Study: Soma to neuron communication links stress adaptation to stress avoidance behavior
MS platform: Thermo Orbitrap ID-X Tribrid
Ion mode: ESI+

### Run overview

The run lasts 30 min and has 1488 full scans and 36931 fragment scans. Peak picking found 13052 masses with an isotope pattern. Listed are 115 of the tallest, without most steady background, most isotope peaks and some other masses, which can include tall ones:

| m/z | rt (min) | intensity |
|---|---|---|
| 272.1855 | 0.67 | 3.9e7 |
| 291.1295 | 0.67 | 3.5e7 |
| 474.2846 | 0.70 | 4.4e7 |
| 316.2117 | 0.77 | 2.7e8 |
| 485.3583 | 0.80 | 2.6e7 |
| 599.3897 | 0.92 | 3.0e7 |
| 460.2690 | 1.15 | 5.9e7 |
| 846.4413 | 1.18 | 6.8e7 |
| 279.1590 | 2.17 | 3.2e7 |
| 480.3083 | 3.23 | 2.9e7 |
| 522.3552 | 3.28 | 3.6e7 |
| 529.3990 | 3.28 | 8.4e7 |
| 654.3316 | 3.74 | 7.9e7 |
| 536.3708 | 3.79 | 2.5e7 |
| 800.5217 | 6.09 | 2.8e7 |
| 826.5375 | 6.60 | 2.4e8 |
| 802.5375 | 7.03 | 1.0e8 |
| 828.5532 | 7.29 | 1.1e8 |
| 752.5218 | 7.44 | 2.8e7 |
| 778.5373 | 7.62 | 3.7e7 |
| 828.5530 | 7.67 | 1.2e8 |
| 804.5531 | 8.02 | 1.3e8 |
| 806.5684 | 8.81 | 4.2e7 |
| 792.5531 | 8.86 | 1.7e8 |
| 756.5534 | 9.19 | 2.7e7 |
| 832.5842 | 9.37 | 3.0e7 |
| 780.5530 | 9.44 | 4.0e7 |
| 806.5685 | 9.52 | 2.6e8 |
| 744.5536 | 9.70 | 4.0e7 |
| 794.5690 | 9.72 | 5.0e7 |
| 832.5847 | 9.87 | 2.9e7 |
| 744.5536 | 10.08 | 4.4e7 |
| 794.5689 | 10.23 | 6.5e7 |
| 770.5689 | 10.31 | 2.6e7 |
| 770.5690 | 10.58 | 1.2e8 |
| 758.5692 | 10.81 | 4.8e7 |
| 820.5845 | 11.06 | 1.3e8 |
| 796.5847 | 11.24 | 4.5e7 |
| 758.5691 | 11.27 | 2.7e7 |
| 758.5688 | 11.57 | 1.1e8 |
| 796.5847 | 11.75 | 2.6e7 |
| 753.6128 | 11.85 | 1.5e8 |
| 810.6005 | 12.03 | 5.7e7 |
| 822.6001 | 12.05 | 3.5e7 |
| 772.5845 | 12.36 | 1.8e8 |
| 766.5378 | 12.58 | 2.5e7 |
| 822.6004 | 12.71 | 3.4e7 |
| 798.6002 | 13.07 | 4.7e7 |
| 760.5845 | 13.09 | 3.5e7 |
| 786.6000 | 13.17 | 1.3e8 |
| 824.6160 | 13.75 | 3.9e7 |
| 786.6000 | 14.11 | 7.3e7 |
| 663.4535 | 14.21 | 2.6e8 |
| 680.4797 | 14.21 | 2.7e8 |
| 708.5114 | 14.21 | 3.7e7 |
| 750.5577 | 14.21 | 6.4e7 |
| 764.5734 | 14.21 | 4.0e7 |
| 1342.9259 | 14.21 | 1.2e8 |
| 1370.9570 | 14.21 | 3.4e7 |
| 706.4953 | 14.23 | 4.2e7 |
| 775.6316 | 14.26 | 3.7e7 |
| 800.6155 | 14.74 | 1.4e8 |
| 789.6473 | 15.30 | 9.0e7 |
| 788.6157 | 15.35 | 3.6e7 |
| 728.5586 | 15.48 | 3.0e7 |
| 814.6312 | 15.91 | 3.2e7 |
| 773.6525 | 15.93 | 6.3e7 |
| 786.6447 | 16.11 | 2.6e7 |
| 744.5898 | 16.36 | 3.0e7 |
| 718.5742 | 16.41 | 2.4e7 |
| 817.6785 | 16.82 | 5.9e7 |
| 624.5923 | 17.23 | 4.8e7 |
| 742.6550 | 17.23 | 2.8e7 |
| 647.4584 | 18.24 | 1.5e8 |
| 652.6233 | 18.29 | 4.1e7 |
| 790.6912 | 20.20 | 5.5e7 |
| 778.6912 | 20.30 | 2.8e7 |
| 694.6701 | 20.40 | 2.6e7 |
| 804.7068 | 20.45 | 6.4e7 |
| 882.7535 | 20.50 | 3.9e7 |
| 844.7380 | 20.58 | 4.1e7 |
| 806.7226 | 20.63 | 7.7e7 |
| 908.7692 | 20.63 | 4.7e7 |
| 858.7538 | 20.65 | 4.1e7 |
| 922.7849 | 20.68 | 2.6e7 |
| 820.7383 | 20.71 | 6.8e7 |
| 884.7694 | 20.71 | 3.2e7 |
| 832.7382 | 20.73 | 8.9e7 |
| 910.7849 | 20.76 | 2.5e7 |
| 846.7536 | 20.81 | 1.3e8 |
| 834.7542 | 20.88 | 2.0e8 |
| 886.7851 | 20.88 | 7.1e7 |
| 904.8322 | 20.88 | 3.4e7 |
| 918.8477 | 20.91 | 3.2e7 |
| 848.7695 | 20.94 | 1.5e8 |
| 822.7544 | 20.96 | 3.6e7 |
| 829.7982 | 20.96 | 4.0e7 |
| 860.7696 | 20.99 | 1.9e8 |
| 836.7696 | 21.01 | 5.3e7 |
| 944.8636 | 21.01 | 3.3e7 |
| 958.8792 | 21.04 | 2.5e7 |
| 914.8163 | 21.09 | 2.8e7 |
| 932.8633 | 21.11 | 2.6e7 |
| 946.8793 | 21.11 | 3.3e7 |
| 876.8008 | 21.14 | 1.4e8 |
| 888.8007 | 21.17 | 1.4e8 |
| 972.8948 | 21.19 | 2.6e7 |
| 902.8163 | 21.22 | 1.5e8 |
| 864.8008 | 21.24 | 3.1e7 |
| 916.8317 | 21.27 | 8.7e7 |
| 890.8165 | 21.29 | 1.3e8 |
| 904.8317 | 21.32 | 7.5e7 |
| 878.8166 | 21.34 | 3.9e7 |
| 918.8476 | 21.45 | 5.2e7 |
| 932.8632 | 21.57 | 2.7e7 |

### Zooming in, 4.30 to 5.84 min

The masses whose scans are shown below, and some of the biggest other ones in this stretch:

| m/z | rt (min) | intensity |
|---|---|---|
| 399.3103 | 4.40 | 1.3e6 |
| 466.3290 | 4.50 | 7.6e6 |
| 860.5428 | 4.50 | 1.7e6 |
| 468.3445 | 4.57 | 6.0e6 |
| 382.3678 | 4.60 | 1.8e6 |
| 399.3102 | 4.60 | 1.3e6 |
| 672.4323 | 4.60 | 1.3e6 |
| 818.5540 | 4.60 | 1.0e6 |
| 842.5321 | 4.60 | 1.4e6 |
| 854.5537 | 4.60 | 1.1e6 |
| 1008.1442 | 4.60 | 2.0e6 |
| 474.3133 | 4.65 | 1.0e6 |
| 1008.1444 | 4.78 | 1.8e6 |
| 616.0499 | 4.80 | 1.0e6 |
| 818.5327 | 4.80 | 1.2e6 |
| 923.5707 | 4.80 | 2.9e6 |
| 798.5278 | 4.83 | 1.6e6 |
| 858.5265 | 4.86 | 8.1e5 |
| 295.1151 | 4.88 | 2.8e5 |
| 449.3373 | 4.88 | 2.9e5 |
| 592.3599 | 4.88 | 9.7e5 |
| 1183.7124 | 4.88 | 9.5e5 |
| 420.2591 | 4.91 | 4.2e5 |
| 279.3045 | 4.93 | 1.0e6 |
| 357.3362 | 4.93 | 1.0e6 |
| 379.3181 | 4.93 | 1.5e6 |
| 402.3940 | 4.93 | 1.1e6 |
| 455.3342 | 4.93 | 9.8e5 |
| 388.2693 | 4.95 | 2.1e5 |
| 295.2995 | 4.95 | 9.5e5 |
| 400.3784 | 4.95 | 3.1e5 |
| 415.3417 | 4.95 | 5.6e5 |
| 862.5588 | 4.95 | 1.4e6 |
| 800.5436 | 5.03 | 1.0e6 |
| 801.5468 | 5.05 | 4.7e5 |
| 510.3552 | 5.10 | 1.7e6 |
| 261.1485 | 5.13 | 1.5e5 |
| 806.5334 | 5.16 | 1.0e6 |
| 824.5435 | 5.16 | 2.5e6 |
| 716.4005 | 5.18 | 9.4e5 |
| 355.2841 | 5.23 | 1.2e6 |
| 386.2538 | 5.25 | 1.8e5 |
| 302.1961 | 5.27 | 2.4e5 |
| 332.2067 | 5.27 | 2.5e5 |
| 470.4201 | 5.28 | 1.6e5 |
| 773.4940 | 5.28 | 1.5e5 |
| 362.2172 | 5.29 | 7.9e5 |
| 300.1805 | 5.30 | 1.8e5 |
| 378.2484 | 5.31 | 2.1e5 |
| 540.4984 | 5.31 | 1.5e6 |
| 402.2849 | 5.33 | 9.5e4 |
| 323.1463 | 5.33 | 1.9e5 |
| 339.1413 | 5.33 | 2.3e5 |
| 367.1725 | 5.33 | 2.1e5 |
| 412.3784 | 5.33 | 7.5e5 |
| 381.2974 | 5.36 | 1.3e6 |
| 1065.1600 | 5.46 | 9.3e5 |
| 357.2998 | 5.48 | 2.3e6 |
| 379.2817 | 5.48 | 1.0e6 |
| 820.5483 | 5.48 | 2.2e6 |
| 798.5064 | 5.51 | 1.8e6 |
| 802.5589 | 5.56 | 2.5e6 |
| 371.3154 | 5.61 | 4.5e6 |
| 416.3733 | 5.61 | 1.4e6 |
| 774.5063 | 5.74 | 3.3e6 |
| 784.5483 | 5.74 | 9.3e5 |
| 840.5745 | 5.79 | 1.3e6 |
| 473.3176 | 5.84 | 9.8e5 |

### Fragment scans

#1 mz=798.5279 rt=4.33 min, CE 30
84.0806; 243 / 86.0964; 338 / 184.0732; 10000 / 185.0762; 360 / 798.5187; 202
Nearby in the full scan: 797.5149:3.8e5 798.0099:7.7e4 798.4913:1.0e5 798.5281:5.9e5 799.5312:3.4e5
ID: Ion formula probably C43H77NO10P+. Confidence 0.89.
Peak formulas, by exact mass:
  m/z 184.0732 C5H15NO4P+
  m/z 798.5187 precursor

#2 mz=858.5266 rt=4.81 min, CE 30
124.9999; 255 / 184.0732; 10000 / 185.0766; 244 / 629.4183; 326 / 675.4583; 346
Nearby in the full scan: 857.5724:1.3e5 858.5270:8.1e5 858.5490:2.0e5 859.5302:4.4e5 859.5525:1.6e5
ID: The ion is C46H78NNaO10P+. Confidence 0.91. Class: Glycerophospholipids. Another ion of the same compound would help confirm this.

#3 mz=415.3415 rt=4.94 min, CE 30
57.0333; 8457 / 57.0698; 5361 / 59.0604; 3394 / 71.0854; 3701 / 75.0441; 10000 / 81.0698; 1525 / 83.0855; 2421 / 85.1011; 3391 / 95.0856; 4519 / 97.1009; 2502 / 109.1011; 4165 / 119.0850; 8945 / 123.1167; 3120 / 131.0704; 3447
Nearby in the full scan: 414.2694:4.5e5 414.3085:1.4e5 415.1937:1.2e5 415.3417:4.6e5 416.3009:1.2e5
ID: The ion is C24H47O5+. Confidence 0.99.
Peak formulas, by exact mass:
  m/z 57.0333 C3H5O+
  m/z 57.0698 C4H9+
  m/z 71.0854 C5H11+
  m/z 75.0441 C3H7O2+
  m/z 81.0698 C6H9+
  m/z 83.0855 C6H11+
  m/z 85.1011 C6H13+
  m/z 95.0856 C7H11+
  m/z 97.1009 C7H13+
  m/z 109.1011 C8H13+
  m/z 119.0850 C9H11+
  m/z 123.1167 C9H15+
  m/z 131.0704 C6H11O3+

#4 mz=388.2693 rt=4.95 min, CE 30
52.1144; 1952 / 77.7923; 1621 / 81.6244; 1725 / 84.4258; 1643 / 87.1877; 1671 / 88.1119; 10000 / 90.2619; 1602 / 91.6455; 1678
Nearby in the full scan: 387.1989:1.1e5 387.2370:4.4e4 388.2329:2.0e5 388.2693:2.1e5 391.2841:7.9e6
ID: Ion formula probably C20H38NO6+. A better scan would help confirm this. Much of the strong signal is not assigned to this ion. The spectrum may be mixed.

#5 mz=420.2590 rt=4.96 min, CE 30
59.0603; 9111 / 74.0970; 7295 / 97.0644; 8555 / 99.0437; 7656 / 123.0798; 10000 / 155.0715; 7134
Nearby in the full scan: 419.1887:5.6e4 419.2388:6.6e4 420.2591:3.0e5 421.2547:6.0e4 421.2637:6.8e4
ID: Ion formula probably C20H38NO8+. A better scan would help confirm this. Confidence 0.71.
Peak formulas, by exact mass:
  m/z 74.0970 C4H12N+
  m/z 97.0644 C6H9O+
  m/z 99.0437 C5H7O2+
  m/z 123.0798 C8H11O+

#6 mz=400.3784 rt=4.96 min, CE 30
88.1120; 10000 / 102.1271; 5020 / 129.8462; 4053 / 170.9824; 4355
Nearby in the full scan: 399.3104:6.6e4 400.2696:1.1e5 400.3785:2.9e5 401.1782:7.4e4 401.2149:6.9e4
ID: The ion is C24H50NO3+. Confidence 0.96.
Peak formulas, by exact mass:
  m/z 88.1120 C5H14N+
  m/z 102.1271 C6H16N+

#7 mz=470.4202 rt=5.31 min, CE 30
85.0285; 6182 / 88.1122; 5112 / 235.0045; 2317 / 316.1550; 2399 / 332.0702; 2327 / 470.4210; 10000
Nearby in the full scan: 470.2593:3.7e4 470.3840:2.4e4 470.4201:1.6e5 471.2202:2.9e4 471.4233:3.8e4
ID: Ion formula probably C28H56NO4+. Confidence 0.85. Class: Fatty Acyls.
Peak formulas, by exact mass:
  m/z 85.0285 C4H5O2+
  m/z 88.1122 C5H14N+
  m/z 470.4210 precursor

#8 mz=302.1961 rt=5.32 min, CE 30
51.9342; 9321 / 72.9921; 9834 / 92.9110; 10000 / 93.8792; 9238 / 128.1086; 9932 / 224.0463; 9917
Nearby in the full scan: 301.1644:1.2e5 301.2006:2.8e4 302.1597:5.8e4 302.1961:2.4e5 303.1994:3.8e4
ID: Ion formula probably C15H28NO5+. A better scan would help confirm this. Much of the strong signal is not assigned to this ion.

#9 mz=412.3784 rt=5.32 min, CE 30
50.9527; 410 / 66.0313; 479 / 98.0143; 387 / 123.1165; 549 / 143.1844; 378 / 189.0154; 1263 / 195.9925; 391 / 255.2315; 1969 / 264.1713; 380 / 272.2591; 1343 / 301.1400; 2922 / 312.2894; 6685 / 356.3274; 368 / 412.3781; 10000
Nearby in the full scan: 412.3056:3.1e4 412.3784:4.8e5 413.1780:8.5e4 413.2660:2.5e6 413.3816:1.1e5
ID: Likely formula C25H49NO3 ([M+H]+, ion C25H50NO3+). Confidence 0.82.
Peak formulas, by exact mass:
  m/z 123.1165 C9H15+
  m/z 255.2315 C16H31O2+
  m/z 312.2894 C19H38NO2+
  m/z 412.3781 precursor
Candidates for C25H49NO3 [M+H]+, with the chance of each:
  CCCCCCCCCCCCCC(=O)OCCN1C(C)(C)CC(O)CC1(C)C (in silico), p=0.19
  none of these, p=0.81

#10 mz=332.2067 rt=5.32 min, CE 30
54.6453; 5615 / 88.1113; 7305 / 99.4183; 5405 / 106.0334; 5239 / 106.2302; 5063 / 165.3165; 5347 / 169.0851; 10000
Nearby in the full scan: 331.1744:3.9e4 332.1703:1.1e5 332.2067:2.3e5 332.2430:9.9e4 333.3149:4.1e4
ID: The ion is C16H30NO6+. A better scan would help confirm this. Much of the strong signal is not assigned to this ion.

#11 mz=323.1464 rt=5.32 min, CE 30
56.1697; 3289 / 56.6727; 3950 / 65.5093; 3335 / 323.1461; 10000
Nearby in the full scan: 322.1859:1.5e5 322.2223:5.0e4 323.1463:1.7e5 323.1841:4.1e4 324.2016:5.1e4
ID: The ion is C15H24NaO6+. Another ion of the same compound would help confirm this. Much of the strong signal is not assigned to this ion.

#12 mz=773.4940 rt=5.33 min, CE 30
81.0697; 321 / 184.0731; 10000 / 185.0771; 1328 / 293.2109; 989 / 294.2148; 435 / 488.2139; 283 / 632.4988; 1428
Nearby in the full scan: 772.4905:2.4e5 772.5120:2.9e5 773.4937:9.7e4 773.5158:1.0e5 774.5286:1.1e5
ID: Likely the lipid PC 36:9 (C44H70NO8P, [M+H]+). The selected precursor is its M+1 isotope peak. Confidence 0.74. The spectrum may be mixed.

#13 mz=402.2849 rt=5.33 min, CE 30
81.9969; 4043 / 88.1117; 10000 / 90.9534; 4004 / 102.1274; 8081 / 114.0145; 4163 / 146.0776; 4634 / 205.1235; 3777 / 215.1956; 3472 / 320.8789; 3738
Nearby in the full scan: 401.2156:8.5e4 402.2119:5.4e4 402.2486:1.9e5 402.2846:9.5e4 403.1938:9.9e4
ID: Ion formula probably C21H40NO6+. The spectrum may be mixed.

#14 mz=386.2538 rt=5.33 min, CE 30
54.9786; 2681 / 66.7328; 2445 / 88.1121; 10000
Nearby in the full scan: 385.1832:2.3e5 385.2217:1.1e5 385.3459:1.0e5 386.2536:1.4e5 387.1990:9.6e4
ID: Ion formula probably C20H36NO6+. A better scan would help confirm this. Confidence 0.83. The spectrum may be mixed.
Peak formulas, by exact mass:
  m/z 88.1121 C5H14N+

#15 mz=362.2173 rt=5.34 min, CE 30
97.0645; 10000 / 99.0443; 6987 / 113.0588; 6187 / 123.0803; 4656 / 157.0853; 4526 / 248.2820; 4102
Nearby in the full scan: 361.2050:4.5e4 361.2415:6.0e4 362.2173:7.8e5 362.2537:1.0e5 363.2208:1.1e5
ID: The ion is C17H32NO7+. A better scan would help confirm this. Confidence 0.91.
Peak formulas, by exact mass:
  m/z 97.0645 C6H9O+
  m/z 99.0443 C5H7O2+
  m/z 113.0588 C6H9O2+
  m/z 123.0803 C8H11O+
  m/z 157.0853 C8H13O3+
Candidates for C17H28O7 [M+NH4]+, with the chance of each:
  [6-oxo-6-(2-prop-2-enoyloxyethoxy)hexyl] 6-hydroxyhexanoate, C=CC(=O)OCCOC(=O)CCCCCOC(=O)CCCCCO, p=0.21
  none of these, p=0.79

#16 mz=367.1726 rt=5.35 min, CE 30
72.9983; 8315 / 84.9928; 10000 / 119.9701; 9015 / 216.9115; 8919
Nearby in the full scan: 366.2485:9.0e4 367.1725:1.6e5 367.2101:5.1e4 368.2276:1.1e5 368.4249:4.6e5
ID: Ion formula probably C17H28NaO7+. Another ion of the same compound would help confirm this. The spectrum may be mixed.

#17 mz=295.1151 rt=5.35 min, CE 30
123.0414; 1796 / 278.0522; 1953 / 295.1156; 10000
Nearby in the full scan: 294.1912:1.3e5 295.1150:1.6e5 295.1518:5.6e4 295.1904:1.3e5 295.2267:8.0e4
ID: The ion is C13H20NaO6+. Another ion of the same compound would help confirm this. The spectrum may be mixed.

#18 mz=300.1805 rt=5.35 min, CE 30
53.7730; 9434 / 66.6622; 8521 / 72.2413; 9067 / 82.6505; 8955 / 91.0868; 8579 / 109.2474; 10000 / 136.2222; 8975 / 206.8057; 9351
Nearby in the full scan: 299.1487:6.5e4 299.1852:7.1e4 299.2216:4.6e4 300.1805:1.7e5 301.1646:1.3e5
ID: The ion is C15H26NO5+. A better scan would help confirm this. Much of the strong signal is not assigned to this ion.

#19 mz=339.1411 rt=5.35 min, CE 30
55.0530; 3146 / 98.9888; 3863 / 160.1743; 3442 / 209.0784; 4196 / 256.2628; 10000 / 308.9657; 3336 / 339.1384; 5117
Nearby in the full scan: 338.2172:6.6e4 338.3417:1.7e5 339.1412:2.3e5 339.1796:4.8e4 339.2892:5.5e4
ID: Ion formula probably C15H24NaO7+. Another ion of the same compound would help confirm this. The spectrum may be mixed.

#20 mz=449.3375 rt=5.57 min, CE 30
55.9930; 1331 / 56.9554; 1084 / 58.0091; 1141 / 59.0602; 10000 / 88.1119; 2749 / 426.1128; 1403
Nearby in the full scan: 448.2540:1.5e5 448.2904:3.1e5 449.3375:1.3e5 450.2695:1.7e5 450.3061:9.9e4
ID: Ion formula probably C26H45N2O4+. A better scan would help confirm this. Confidence 0.86. The spectrum may be mixed.
Peak formulas, by exact mass:
  m/z 59.0602 C2H7N2+
  m/z 88.1119 C5H14N+

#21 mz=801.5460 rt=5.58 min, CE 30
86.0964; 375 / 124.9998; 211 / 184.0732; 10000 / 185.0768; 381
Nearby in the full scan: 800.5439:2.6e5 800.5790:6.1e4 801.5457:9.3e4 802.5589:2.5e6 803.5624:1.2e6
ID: Ion formula probably C43H79NO10P+.

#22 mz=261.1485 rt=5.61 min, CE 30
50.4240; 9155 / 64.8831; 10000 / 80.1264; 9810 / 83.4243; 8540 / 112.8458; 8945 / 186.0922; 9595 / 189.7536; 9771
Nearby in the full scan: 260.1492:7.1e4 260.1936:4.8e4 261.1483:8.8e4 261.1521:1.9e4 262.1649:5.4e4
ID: The ion is C16H21O3+. Another ion of the same compound would help confirm this. Much of the strong signal is not assigned to this ion.

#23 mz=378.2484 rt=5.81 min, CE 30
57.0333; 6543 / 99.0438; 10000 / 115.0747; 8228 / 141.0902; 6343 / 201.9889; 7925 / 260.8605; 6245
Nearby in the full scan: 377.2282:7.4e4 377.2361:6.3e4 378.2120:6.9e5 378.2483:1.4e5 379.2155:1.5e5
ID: Ion formula probably C18H36NO7+. A better scan would help confirm this. Confidence 0.84. The spectrum may be mixed.
Peak formulas, by exact mass:
  m/z 57.0333 C3H5O+
  m/z 99.0438 C5H7O2+
  m/z 115.0747 C6H11O2+
  m/z 141.0902 C8H13O2+

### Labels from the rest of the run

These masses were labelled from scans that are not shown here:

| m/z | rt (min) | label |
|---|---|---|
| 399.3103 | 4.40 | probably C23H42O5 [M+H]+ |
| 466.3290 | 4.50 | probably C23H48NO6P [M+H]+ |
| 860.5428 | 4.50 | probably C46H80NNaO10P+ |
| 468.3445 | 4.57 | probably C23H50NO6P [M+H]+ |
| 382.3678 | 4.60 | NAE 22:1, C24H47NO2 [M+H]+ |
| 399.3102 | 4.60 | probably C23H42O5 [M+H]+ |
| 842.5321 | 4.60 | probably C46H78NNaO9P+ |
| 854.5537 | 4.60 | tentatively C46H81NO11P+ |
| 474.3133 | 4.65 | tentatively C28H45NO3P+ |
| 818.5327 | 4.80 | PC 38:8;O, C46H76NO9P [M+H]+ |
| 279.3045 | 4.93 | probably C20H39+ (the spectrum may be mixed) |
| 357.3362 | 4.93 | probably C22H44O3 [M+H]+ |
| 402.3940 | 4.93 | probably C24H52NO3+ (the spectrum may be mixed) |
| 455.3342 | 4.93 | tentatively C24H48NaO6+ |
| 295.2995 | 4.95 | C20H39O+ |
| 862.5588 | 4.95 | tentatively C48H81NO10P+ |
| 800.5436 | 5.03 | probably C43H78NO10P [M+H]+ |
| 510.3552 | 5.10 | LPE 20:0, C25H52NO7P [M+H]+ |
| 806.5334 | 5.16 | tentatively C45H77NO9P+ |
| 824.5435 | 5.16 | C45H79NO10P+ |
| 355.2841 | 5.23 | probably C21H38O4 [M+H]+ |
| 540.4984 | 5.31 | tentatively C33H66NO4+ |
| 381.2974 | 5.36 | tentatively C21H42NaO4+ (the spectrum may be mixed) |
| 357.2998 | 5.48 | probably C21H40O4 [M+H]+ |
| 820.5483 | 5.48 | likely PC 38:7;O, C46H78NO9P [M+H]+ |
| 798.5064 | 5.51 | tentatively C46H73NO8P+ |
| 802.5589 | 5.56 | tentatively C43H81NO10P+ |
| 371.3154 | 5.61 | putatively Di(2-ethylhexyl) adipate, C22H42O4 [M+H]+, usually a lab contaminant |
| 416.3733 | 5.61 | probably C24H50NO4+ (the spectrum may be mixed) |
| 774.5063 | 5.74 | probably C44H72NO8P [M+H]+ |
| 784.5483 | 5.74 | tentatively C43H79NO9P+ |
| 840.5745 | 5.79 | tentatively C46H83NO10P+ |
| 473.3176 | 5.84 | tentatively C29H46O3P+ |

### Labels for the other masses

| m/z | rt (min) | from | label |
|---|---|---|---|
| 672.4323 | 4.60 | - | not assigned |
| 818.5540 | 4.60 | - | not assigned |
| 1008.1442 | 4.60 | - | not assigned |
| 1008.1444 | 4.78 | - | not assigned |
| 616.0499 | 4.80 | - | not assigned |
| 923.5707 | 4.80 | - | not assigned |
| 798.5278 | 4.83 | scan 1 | tentatively C43H77NO10P+ |
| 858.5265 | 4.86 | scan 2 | probably C46H78NNaO10P+ |
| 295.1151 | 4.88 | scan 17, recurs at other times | probably C13H20NaO6+ (the spectrum may be mixed) (perhaps background, or a peak's tail) |
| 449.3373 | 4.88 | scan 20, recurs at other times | tentatively C26H45N2O4+ (the spectrum may be mixed) (perhaps background, or a peak's tail) |
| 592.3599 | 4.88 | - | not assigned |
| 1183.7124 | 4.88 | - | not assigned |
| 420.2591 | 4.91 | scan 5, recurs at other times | tentatively C20H38NO8+ (perhaps background, or a peak's tail) |
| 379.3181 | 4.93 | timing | probably [M+Na]+ of the molecule that gives 357.3362 (C22H44O3) |
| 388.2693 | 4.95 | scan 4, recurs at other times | tentatively C20H38NO6+ (the spectrum may be mixed) (perhaps background, or a peak's tail) |
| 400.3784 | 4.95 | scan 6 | C24H50NO3+ |
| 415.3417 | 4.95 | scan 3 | C24H47O5+ |
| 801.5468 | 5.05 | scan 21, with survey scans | probably an isotope peak of 800.5436 |
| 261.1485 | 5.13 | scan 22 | probably C16H21O3+ (the spectrum may be mixed) |
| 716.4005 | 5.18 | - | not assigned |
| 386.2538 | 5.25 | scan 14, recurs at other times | tentatively C20H36NO6+ (the spectrum may be mixed) (perhaps background, or a peak's tail) |
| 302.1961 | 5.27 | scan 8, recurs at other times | tentatively C15H28NO5+ (the spectrum may be mixed) (perhaps background, or a peak's tail) |
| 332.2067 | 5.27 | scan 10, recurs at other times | probably C16H30NO6+ (the spectrum may be mixed) (perhaps background, or a peak's tail) |
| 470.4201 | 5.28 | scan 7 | tentatively C28H56NO4+ |
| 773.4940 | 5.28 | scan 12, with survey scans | probably an isotope peak of 772.4906 |
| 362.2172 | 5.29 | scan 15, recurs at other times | probably C17H32NO7+ (perhaps background, or a peak's tail) |
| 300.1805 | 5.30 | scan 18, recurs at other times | probably C15H26NO5+ (the spectrum may be mixed) (perhaps background, or a peak's tail) |
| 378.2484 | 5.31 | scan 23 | tentatively C18H36NO7+ (the spectrum may be mixed) |
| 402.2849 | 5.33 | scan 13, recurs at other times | tentatively C21H40NO6+ (the spectrum may be mixed) (perhaps background, or a peak's tail) |
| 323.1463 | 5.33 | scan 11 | probably C15H24NaO6+ (the spectrum may be mixed) |
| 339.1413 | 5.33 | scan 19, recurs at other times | tentatively C15H24NaO7+ (the spectrum may be mixed) (perhaps background, or a peak's tail) |
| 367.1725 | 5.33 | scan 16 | tentatively C17H28NaO7+ (the spectrum may be mixed) |
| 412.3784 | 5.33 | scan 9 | probably C25H49NO3 [M+H]+ |
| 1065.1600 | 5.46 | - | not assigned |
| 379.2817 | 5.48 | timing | probably [M+Na]+ of the molecule that gives 357.2998 (C21H40O4) |

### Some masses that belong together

- At 4.93 min, 2 masses probably come from one molecule, C22H44O3: 357.3362 [M+H]+ and 379.3181 [M+Na]+.
- At 5.48 min, 2 masses probably come from one molecule, C21H40O4: 357.2998 [M+H]+ and 379.2817 [M+Na]+.